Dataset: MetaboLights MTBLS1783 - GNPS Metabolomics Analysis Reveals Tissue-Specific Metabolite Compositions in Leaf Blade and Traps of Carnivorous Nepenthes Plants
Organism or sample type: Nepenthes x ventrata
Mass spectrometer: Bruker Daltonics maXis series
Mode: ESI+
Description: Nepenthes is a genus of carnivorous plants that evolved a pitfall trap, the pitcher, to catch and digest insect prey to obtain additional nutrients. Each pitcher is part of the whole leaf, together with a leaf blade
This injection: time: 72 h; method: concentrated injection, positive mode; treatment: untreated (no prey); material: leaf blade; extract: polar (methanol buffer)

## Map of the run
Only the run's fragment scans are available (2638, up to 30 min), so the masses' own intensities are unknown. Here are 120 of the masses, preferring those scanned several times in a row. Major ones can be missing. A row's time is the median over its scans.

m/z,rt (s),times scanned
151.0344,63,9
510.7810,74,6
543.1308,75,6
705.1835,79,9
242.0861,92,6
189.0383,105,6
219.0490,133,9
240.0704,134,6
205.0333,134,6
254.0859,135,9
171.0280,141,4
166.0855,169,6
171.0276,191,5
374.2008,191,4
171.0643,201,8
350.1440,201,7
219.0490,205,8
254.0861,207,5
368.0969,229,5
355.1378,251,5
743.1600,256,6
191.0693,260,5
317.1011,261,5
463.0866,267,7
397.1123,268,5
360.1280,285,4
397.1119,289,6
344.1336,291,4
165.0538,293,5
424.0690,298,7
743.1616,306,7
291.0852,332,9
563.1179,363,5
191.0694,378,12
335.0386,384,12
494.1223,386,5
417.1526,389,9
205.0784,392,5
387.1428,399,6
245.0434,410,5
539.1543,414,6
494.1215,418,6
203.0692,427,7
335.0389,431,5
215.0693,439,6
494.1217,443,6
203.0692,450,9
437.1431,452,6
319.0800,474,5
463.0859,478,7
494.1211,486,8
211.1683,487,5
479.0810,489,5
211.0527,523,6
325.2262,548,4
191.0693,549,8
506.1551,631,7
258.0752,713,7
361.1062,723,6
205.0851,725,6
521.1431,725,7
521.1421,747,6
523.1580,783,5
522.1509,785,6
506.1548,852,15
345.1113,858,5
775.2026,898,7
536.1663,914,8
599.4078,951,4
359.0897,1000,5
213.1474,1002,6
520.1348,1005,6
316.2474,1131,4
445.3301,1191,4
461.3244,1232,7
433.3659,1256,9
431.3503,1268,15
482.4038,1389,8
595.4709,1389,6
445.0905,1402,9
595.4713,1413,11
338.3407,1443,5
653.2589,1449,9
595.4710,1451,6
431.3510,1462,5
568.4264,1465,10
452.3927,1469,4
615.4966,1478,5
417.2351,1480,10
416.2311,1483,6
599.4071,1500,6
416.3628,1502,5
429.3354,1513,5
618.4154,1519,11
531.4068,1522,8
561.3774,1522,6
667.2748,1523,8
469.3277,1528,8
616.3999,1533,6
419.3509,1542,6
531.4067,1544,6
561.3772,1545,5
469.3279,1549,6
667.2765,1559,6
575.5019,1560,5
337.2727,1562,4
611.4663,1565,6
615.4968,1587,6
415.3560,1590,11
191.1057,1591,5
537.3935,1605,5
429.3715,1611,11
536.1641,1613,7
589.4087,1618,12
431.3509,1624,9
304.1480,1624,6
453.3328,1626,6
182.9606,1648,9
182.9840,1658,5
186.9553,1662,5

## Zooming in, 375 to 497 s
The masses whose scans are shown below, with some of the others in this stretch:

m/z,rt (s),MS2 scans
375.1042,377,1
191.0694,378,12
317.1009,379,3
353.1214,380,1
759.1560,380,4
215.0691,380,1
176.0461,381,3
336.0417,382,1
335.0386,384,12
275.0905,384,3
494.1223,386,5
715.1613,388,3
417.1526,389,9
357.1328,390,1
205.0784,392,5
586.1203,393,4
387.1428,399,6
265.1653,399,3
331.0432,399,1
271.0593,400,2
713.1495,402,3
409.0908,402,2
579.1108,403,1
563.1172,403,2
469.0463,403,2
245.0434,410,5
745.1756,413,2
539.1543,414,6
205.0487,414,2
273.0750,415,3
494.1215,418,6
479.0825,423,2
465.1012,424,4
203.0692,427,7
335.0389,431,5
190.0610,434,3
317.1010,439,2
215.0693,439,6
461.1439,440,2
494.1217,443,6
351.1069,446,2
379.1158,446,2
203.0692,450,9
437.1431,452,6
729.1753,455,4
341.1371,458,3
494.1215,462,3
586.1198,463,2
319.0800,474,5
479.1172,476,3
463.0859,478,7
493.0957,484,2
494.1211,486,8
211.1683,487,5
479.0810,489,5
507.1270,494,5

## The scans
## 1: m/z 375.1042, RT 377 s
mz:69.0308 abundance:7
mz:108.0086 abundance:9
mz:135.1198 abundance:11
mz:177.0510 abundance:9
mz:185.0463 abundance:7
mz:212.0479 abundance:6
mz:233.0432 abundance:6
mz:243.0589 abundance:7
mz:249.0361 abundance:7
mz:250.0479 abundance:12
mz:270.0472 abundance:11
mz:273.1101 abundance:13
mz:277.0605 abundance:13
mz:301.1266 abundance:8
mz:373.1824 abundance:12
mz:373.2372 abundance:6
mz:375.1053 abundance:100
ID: Ion formula probably C18H16N4NaO4+. This scan alone may not settle the call. (p = 0.71).
Peak formulas, by exact mass:
- 69.0308: C2H6NaO+
- 177.0510: C8H10NaO3+ (C10H6N4O lost)
- 185.0463: C11H7NO2+•
- 233.0432: C11H6N4NaO+ (C7H10O3 lost)
- 270.0472: C11H9N3NaO4+ (C7H7N lost)
- 273.1101: C15H14N4Na+ (C3H2O4 lost)
- 277.0605: C16H9N2O3+ (C2H7N2NaO lost)
- 375.1053: C18H16N4NaO4+ precursor

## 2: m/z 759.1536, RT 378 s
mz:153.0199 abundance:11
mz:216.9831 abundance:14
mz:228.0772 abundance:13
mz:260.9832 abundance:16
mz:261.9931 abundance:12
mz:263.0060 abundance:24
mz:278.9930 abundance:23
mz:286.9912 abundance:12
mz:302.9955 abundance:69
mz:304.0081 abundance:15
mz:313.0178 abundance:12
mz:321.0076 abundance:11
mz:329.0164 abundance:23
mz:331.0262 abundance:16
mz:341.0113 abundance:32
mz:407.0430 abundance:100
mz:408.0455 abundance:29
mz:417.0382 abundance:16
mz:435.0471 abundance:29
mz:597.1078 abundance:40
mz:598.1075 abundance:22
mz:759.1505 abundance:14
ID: No formula scored well. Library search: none.

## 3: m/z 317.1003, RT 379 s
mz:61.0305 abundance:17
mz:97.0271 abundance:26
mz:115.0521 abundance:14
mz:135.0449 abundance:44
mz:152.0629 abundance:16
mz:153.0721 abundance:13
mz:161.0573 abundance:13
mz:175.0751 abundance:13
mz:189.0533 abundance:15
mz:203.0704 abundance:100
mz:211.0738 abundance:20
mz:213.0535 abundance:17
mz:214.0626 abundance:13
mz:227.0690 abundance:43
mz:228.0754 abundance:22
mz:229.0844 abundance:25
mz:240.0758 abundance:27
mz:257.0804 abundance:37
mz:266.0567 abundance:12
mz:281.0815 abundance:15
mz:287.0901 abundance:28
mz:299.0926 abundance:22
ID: Ion formula C17H17O6+; adduct and structure open. This scan alone may not settle the call. (p = 0.96).
Peak formulas, by exact mass:
- 97.0271: C5H5O2+
- 175.0751: C11H11O2+ (C6H6O4 lost)
- 189.0533: C11H9O3+ (C6H8O3 lost)
- 203.0704: C12H11O3+ (C5H6O3 lost)
- 211.0738: C14H11O2+ (C3H6O4 lost)
- 213.0535: C13H9O3+ (C4H8O3 lost)
- 214.0626: C13H10O3+•
- 227.0690: C14H11O3+ (C3H6O3 lost)
- 229.0844: C14H13O3+ (C3H4O3 lost)
- 257.0804: C15H13O4+ (C2H4O2 lost)
- 266.0567: C16H10O4+•
- 287.0901: C16H15O5+ (CH2O lost)

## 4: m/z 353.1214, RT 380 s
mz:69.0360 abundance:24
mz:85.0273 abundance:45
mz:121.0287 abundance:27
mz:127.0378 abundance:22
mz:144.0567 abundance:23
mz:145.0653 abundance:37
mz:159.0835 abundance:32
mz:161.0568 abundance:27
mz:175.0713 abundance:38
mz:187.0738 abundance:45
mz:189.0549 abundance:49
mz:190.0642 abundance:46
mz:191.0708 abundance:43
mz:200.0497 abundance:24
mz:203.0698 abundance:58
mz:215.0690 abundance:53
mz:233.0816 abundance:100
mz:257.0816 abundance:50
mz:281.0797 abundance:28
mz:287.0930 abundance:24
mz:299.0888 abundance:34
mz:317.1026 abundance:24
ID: C17H21O8+; most likely C17H20O8 as [M+H]+. No structure assigned.

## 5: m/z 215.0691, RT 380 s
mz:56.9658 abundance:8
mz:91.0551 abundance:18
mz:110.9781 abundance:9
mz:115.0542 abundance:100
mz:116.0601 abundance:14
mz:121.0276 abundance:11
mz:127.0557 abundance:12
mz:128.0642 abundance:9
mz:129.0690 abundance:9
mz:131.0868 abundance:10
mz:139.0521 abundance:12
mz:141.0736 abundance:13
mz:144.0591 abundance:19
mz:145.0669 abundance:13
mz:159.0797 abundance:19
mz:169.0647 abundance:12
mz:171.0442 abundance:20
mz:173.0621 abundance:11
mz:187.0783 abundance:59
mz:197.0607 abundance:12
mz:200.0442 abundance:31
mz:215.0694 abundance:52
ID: Ion formula C13H11O3+; adduct and structure open. This scan alone may not settle the call.

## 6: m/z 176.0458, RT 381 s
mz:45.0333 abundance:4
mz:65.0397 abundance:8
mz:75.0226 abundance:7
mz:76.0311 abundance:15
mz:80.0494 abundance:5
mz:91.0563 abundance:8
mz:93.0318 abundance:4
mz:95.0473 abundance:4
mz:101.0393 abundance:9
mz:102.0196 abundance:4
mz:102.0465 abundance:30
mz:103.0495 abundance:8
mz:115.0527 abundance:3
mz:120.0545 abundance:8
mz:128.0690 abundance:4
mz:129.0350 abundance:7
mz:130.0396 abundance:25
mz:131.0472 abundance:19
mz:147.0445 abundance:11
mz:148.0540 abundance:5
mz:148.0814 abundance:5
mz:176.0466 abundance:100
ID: Losses from the precursor: CH2O2 to 130.0396, C2H2O3 to 102.0465. Low-mass fragments fit 130.0396 C7H4N3+, 80.0494 C5H6N+, 45.0333 C2H5O+. No formula scored well. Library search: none.

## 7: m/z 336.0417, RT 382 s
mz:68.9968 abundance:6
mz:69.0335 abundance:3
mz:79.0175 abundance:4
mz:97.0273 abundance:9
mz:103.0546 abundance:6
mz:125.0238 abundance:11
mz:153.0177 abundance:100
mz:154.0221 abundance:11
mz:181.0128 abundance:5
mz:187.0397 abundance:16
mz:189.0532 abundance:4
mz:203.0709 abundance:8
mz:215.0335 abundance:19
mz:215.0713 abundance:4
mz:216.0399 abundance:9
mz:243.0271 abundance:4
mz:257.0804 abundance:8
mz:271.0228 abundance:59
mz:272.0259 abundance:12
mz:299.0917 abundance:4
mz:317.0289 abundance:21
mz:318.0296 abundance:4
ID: C15H11O9+; most likely C15H10O9 as [M+H]+. No structure assigned. What was isolated is the M+1 isotope of that ion. (p = 0.73)

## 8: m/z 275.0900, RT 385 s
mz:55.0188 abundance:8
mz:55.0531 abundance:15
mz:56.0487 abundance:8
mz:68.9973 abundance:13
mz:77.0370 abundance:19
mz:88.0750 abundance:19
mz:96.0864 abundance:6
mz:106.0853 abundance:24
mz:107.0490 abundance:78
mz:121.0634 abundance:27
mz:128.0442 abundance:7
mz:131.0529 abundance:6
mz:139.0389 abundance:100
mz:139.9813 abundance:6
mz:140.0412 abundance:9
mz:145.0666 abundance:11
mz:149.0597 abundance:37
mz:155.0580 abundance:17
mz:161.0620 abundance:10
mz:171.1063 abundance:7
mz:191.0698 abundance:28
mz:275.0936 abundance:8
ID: Low-mass fragments fit 139.0389 C7H7O3+, 107.0490 C7H7O+, 106.0853 C4H12NO2+, 88.0750 C4H10NO+. No formula scored well. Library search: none.

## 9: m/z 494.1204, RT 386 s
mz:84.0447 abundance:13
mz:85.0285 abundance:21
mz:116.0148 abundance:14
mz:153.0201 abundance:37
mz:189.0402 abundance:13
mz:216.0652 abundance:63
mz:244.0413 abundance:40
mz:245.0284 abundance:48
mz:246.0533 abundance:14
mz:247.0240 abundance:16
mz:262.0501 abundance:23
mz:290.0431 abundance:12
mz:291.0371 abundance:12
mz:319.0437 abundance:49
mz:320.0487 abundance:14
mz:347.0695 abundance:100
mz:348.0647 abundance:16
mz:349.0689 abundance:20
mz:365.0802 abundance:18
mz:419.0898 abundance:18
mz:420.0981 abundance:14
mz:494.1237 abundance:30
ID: C21H24N3O9S+; most likely C21H23N3O9S as [M+H]+. No structure assigned. (p = 0.76). Likely class: Carboxylic acids and derivatives. This scan alone may not settle the call.
Chance of each structure for C21H23N3O9S [M+H]+:
- CC1=C(SCC(NC(=O)CCC(N)C(=O)O)C(=O)NCC(=O)O)C(=O)c2c(O)cccc2C1=O: 36%
- not listed: 64%
Peak formulas, by exact mass:
- 84.0447: C4H6NO+
- 85.0285: C4H5O2+
- 216.0652: C12H10NO3+
- 245.0284: C9H9O8+
- 247.0240: C7H9N3O5S+•
- 262.0501: C10H14O6S+•
- 290.0431: C9H12N3O6S+
- 291.0371: C13H9NO7+•
- 319.0437: C15H11O8+ (C6H13N3OS lost)
- 347.0695: C16H15N2O5S+ (C5H9NO4 lost)
- 348.0647: C15H14N3O5S+ (C6H10O4 lost)
- 365.0802: C16H17N2O6S+ (C5H7NO3 lost)
- 419.0898: C19H19N2O7S+ (C2H5NO2 lost)
- 420.0981: C19H20N2O7S+•
- 494.1237: C21H24N3O9S+ precursor

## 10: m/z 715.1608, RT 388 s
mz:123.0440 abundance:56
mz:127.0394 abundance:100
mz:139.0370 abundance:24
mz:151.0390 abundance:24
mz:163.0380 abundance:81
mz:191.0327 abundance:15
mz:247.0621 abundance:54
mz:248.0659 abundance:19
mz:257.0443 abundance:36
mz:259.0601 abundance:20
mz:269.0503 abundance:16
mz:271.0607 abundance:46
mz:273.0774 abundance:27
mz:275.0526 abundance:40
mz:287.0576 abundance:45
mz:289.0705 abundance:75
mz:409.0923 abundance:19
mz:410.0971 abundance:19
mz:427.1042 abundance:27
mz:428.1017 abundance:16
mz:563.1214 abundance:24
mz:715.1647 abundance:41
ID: Low-mass fragments fit 123.0440 C7H7O2+. No formula scored well. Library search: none.

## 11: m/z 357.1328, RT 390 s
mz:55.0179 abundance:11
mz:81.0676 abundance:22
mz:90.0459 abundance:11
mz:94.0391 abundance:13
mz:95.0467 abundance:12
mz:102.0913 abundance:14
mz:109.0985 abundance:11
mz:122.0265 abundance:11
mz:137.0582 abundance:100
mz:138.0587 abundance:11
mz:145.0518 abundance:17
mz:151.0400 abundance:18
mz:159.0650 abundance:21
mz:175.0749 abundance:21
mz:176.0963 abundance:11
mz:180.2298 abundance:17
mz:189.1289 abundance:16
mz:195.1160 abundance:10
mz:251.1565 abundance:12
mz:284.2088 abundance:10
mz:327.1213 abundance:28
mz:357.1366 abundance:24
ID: Ion formula probably C20H21O6+. This scan alone may not settle the call.

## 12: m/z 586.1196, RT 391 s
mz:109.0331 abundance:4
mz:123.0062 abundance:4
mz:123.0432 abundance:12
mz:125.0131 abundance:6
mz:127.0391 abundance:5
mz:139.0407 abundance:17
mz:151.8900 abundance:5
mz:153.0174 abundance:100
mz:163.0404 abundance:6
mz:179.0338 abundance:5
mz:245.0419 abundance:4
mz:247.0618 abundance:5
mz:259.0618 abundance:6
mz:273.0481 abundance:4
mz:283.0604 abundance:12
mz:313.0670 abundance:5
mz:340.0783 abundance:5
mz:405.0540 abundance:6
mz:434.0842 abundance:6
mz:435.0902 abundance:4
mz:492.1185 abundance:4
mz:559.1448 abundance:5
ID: Ion formula probably C24H28NO14S+. This scan alone may not settle the call. (p = 0.72).
Peak formulas, by exact mass:
- 123.0432: C7H7O2+
- 127.0391: C6H7O3+
- 153.0174: C7H5O4+
- 179.0338: C9H7O4+
- 245.0419: C17H9S+
- 313.0670: C21H13OS+
- 340.0783: C22H14NOS+
- 434.0842: C23H16NO8+
- 435.0902: C20H19O11+ (C4H9NO3S lost)

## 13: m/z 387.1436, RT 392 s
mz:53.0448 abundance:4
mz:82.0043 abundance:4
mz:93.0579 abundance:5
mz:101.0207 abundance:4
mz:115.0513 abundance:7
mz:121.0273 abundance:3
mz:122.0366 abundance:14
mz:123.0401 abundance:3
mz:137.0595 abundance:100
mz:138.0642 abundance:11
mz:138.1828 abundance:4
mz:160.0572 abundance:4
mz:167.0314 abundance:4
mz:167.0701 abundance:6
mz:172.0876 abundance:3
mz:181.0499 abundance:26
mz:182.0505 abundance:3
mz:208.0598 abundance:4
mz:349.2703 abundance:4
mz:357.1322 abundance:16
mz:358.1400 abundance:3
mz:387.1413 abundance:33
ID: Ion formula C21H23O7+; adduct and structure open. This scan alone may not settle the call. (p = 0.92).
Peak formulas, by exact mass:
- 122.0366: C7H6O2+•
- 137.0595: C8H9O2+
- 167.0701: C9H11O3+
- 181.0499: C9H9O4+
- 357.1322: C20H21O6+ (CH2O lost)
- 387.1413: C21H23O7+ precursor

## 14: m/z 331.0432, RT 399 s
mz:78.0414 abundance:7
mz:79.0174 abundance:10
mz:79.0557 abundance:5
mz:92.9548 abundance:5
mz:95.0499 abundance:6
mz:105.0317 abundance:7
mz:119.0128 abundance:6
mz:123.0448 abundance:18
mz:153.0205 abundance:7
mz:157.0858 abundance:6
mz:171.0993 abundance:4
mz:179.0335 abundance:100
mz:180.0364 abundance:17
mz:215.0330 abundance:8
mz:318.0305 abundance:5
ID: Ion formula probably C16H11O8+. This scan alone may not settle the call. (p = 0.72).
Peak formulas, by exact mass:
- 79.0174: C5H3O+
- 179.0335: C9H7O4+ (C7H4O4 lost)
- 215.0330: C12H7O4+ (C4H4O4 lost)

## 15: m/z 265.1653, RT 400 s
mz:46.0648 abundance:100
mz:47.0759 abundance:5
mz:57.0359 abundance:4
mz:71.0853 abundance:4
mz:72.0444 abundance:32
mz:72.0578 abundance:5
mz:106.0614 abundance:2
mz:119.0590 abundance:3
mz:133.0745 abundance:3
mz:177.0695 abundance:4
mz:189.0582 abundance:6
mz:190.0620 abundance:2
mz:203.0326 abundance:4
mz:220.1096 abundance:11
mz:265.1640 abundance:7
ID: [M+H]+ of C13H20N4O2, probably 3,3'-(4-Methylbenzene-1,3-diyl)bis(1,1-dimethylurea), Cc1ccc(NC(=O)N(C)C)cc1NC(=O)N(C)C. This scan alone may not settle the call. (p = 0.72).
Chance of each structure for C13H20N4O2 [M+H]+:
- 3,3'-(4-Methylbenzene-1,3-diyl)bis(1,1-dimethylurea), Cc1ccc(NC(=O)N(C)C)cc1NC(=O)N(C)C: 72%
- not listed: 28%
Peak formulas, by exact mass:
- 46.0648: C2H8N+
- 72.0444: C3H6NO+ (C10H15N3O lost)
- 265.1640: C13H21N4O2+ precursor

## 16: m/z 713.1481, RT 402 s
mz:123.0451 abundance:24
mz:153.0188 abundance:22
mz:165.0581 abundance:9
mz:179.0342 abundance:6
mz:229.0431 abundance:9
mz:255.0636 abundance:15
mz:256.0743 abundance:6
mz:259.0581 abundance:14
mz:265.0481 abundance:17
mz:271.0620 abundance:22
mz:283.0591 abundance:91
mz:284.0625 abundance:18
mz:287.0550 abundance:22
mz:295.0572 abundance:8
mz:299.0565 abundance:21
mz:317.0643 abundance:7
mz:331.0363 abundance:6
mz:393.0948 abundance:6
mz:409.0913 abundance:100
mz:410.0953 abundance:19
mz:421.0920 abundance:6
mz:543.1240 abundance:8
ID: C37H29O15+; most likely C37H28O15 as [M+H]+. No structure assigned. (p = 0.88).
Peak formulas, by exact mass:
- 179.0342: C9H7O4+
- 255.0636: C15H11O4+
- 265.0481: C16H9O4+
- 283.0591: C16H11O5+
- 287.0550: C15H11O6+
- 317.0643: C16H13O7+
- 393.0948: C22H17O7+
- 409.0913: C22H17O8+

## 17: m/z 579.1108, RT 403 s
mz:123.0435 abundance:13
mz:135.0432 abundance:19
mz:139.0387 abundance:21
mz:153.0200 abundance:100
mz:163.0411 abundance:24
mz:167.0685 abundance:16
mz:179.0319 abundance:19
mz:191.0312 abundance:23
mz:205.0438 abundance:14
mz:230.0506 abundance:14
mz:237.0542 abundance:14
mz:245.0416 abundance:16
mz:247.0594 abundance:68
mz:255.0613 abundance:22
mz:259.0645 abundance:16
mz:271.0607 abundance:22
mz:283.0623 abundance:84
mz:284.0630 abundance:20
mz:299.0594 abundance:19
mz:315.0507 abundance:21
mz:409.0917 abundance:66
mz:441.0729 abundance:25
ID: Low-mass fragments fit 139.0387 C7H7O3+, 123.0435 C7H7O2+. No formula scored well. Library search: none.

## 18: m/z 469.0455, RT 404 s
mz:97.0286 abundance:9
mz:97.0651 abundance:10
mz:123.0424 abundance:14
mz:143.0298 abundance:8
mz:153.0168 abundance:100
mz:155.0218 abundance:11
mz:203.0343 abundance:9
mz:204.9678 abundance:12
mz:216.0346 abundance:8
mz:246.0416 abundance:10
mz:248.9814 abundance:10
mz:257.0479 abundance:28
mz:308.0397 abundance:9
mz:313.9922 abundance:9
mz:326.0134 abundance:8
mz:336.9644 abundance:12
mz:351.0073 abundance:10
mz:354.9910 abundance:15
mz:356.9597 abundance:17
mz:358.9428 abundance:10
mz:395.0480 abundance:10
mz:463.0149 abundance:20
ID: Low-mass fragments fit 97.0286 C5H5O2+. No formula scored well. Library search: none.

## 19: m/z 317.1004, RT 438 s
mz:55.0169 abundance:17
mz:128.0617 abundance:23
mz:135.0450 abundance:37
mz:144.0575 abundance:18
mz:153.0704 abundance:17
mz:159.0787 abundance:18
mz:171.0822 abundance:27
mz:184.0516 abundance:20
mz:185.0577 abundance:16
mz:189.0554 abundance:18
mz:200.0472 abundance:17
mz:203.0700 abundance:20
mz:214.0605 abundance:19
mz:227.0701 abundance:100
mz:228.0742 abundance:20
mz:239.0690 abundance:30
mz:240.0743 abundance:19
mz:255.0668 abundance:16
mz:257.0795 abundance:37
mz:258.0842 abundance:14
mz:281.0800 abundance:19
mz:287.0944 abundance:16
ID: C17H17O6+; most likely C17H16O6 as [M+H]+. No structure assigned.

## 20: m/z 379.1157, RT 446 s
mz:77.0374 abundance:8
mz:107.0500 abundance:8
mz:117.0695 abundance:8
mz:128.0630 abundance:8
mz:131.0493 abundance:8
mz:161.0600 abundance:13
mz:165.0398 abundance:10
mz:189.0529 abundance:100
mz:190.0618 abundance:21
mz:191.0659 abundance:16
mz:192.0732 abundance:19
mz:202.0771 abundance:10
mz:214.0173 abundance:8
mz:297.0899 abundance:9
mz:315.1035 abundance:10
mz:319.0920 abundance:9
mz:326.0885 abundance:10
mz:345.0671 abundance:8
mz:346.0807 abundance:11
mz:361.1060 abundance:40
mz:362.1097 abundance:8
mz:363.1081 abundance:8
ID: Ion formula probably C22H19O6+.

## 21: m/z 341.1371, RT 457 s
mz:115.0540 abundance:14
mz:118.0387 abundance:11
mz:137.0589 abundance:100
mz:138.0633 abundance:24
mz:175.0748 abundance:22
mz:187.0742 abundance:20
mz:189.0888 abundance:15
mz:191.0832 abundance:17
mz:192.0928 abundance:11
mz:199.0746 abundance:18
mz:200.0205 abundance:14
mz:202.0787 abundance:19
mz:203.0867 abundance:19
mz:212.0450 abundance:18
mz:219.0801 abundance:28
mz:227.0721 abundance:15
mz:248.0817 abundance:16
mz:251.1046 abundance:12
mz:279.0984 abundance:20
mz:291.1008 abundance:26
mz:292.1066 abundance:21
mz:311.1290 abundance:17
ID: Ion formula C20H21O5+; adduct and structure open. (p = 1.00).
Peak formulas, by exact mass:
- 115.0540: C9H7+
- 137.0589: C8H9O2+
- 175.0748: C11H11O2+ (C9H10O3 lost)
- 187.0742: C12H11O2+ (C8H10O3 lost)
- 192.0928: C15H12+•
- 199.0746: C13H11O2+ (C7H10O3 lost)
- 219.0801: C16H11O+ (C4H10O4 lost)
- 248.0817: C17H12O2+•
- 291.1008: C19H15O3+

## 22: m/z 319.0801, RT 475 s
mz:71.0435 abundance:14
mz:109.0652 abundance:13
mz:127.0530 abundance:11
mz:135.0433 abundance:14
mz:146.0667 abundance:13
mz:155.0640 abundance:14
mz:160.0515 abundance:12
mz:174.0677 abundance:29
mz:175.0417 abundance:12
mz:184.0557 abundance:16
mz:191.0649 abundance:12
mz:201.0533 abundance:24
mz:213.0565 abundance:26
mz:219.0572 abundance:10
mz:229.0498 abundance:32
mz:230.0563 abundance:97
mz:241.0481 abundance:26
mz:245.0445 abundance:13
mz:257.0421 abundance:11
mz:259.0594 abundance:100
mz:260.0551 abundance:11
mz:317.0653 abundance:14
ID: Ion formula C16H15O7+; adduct and structure open. (p = 0.99).
Peak formulas, by exact mass:
- 109.0652: C7H9O+
- 127.0530: C10H7+ (C6H8O7 lost)
- 135.0433: C8H7O2+ (C8H8O5 lost)
- 160.0515: C10H8O2+•
- 174.0677: C11H10O2+•
- 201.0533: C12H9O3+ (C4H6O4 lost)
- 230.0563: C13H10O4+•
- 241.0481: C14H9O4+ (C2H6O3 lost)
- 245.0445: C13H9O5+ (C3H6O2 lost)
- 259.0594: C14H11O5+ (C2H4O2 lost)

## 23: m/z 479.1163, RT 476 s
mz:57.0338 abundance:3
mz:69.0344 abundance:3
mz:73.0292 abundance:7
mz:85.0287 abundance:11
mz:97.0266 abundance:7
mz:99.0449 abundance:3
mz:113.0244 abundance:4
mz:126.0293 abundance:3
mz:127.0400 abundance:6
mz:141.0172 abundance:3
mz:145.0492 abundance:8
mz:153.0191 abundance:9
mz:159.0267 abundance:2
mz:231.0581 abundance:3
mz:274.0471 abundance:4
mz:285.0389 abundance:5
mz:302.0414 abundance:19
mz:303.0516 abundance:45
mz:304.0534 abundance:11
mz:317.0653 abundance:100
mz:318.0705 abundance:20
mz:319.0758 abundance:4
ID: Ion formula C22H23O12+; adduct and structure open. This scan alone may not settle the call. (p = 0.95).
Peak formulas, by exact mass:
- 85.0287: C4H5O2+
- 145.0492: C6H9O4+
- 285.0389: C15H9O6+ (C7H14O6 lost)
- 302.0414: C15H10O7+•
- 317.0653: C16H13O7+ (C6H10O5 lost)

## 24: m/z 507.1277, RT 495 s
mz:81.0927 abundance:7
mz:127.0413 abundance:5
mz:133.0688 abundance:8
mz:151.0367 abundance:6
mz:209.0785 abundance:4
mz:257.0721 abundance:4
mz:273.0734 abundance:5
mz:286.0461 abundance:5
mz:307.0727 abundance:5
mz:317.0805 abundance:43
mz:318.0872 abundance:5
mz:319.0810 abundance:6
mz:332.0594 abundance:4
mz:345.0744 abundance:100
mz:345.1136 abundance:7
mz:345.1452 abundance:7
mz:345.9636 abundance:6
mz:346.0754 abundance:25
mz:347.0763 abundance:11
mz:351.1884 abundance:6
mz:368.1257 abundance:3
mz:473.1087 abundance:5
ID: Losses from the precursor: C6H10O5 to 345.0744. No formula scored well. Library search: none.

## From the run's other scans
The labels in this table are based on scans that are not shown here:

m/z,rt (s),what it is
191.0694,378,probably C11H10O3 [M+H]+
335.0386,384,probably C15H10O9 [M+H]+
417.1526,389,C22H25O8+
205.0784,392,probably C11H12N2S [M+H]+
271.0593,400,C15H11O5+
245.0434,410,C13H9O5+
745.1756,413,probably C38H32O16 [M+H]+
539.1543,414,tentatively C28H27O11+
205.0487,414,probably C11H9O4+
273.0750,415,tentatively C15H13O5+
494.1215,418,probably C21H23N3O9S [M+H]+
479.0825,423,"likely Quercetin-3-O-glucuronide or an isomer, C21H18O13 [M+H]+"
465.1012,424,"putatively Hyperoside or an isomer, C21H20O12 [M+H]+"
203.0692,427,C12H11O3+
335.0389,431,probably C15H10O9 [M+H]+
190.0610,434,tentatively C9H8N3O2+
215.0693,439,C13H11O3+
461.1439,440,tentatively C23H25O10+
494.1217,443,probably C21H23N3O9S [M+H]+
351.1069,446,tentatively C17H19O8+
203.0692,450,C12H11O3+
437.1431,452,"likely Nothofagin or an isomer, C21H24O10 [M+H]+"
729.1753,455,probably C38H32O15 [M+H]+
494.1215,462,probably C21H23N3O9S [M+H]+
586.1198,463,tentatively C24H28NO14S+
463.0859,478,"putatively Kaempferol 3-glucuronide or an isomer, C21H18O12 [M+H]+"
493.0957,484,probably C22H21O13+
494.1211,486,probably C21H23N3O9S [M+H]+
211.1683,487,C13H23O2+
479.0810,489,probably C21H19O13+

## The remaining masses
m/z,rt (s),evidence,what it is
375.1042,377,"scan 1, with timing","tentatively C18H16N4NaO4+, though it may just be [M+Na]+ of the molecule that gives 353.1214 (C17H20O8)"
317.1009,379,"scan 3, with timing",probably [M+H-2H2O]+ of the molecule that gives 353.1214 (C17H20O8)
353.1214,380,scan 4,probably C17H20O8 [M+H]+
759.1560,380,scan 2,unassigned
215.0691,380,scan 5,probably C13H11O3+
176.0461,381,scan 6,unassigned
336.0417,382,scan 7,perhaps an isotope peak of C15H11O9+
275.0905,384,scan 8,unassigned
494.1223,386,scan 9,probably C21H23N3O9S [M+H]+
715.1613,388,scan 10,unassigned
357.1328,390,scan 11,tentatively C20H21O6+
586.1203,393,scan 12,tentatively C24H28NO14S+
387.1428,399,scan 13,probably C21H23O7+
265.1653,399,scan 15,"likely 3,3'-(4-Methylbenzene-1,3-diyl)bis(1,1-dimethylurea), C13H20N4O2 [M+H]+"
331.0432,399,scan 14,tentatively C16H11O8+
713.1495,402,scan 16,probably C37H28O15 [M+H]+
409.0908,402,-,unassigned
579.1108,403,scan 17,unassigned
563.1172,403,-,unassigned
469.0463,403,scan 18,unassigned
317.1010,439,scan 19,probably C17H16O6 [M+H]+
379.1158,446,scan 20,tentatively C22H19O6+
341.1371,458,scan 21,C20H21O5+
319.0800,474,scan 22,C16H15O7+
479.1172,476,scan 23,probably C22H23O12+
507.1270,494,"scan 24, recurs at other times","unassigned (perhaps background, or a peak's tail)"

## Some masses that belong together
- At 380 s, 2 masses probably come from one molecule, C17H20O8: 353.1214 [M+H]+ and 317.1009 [M+H-2H2O]+.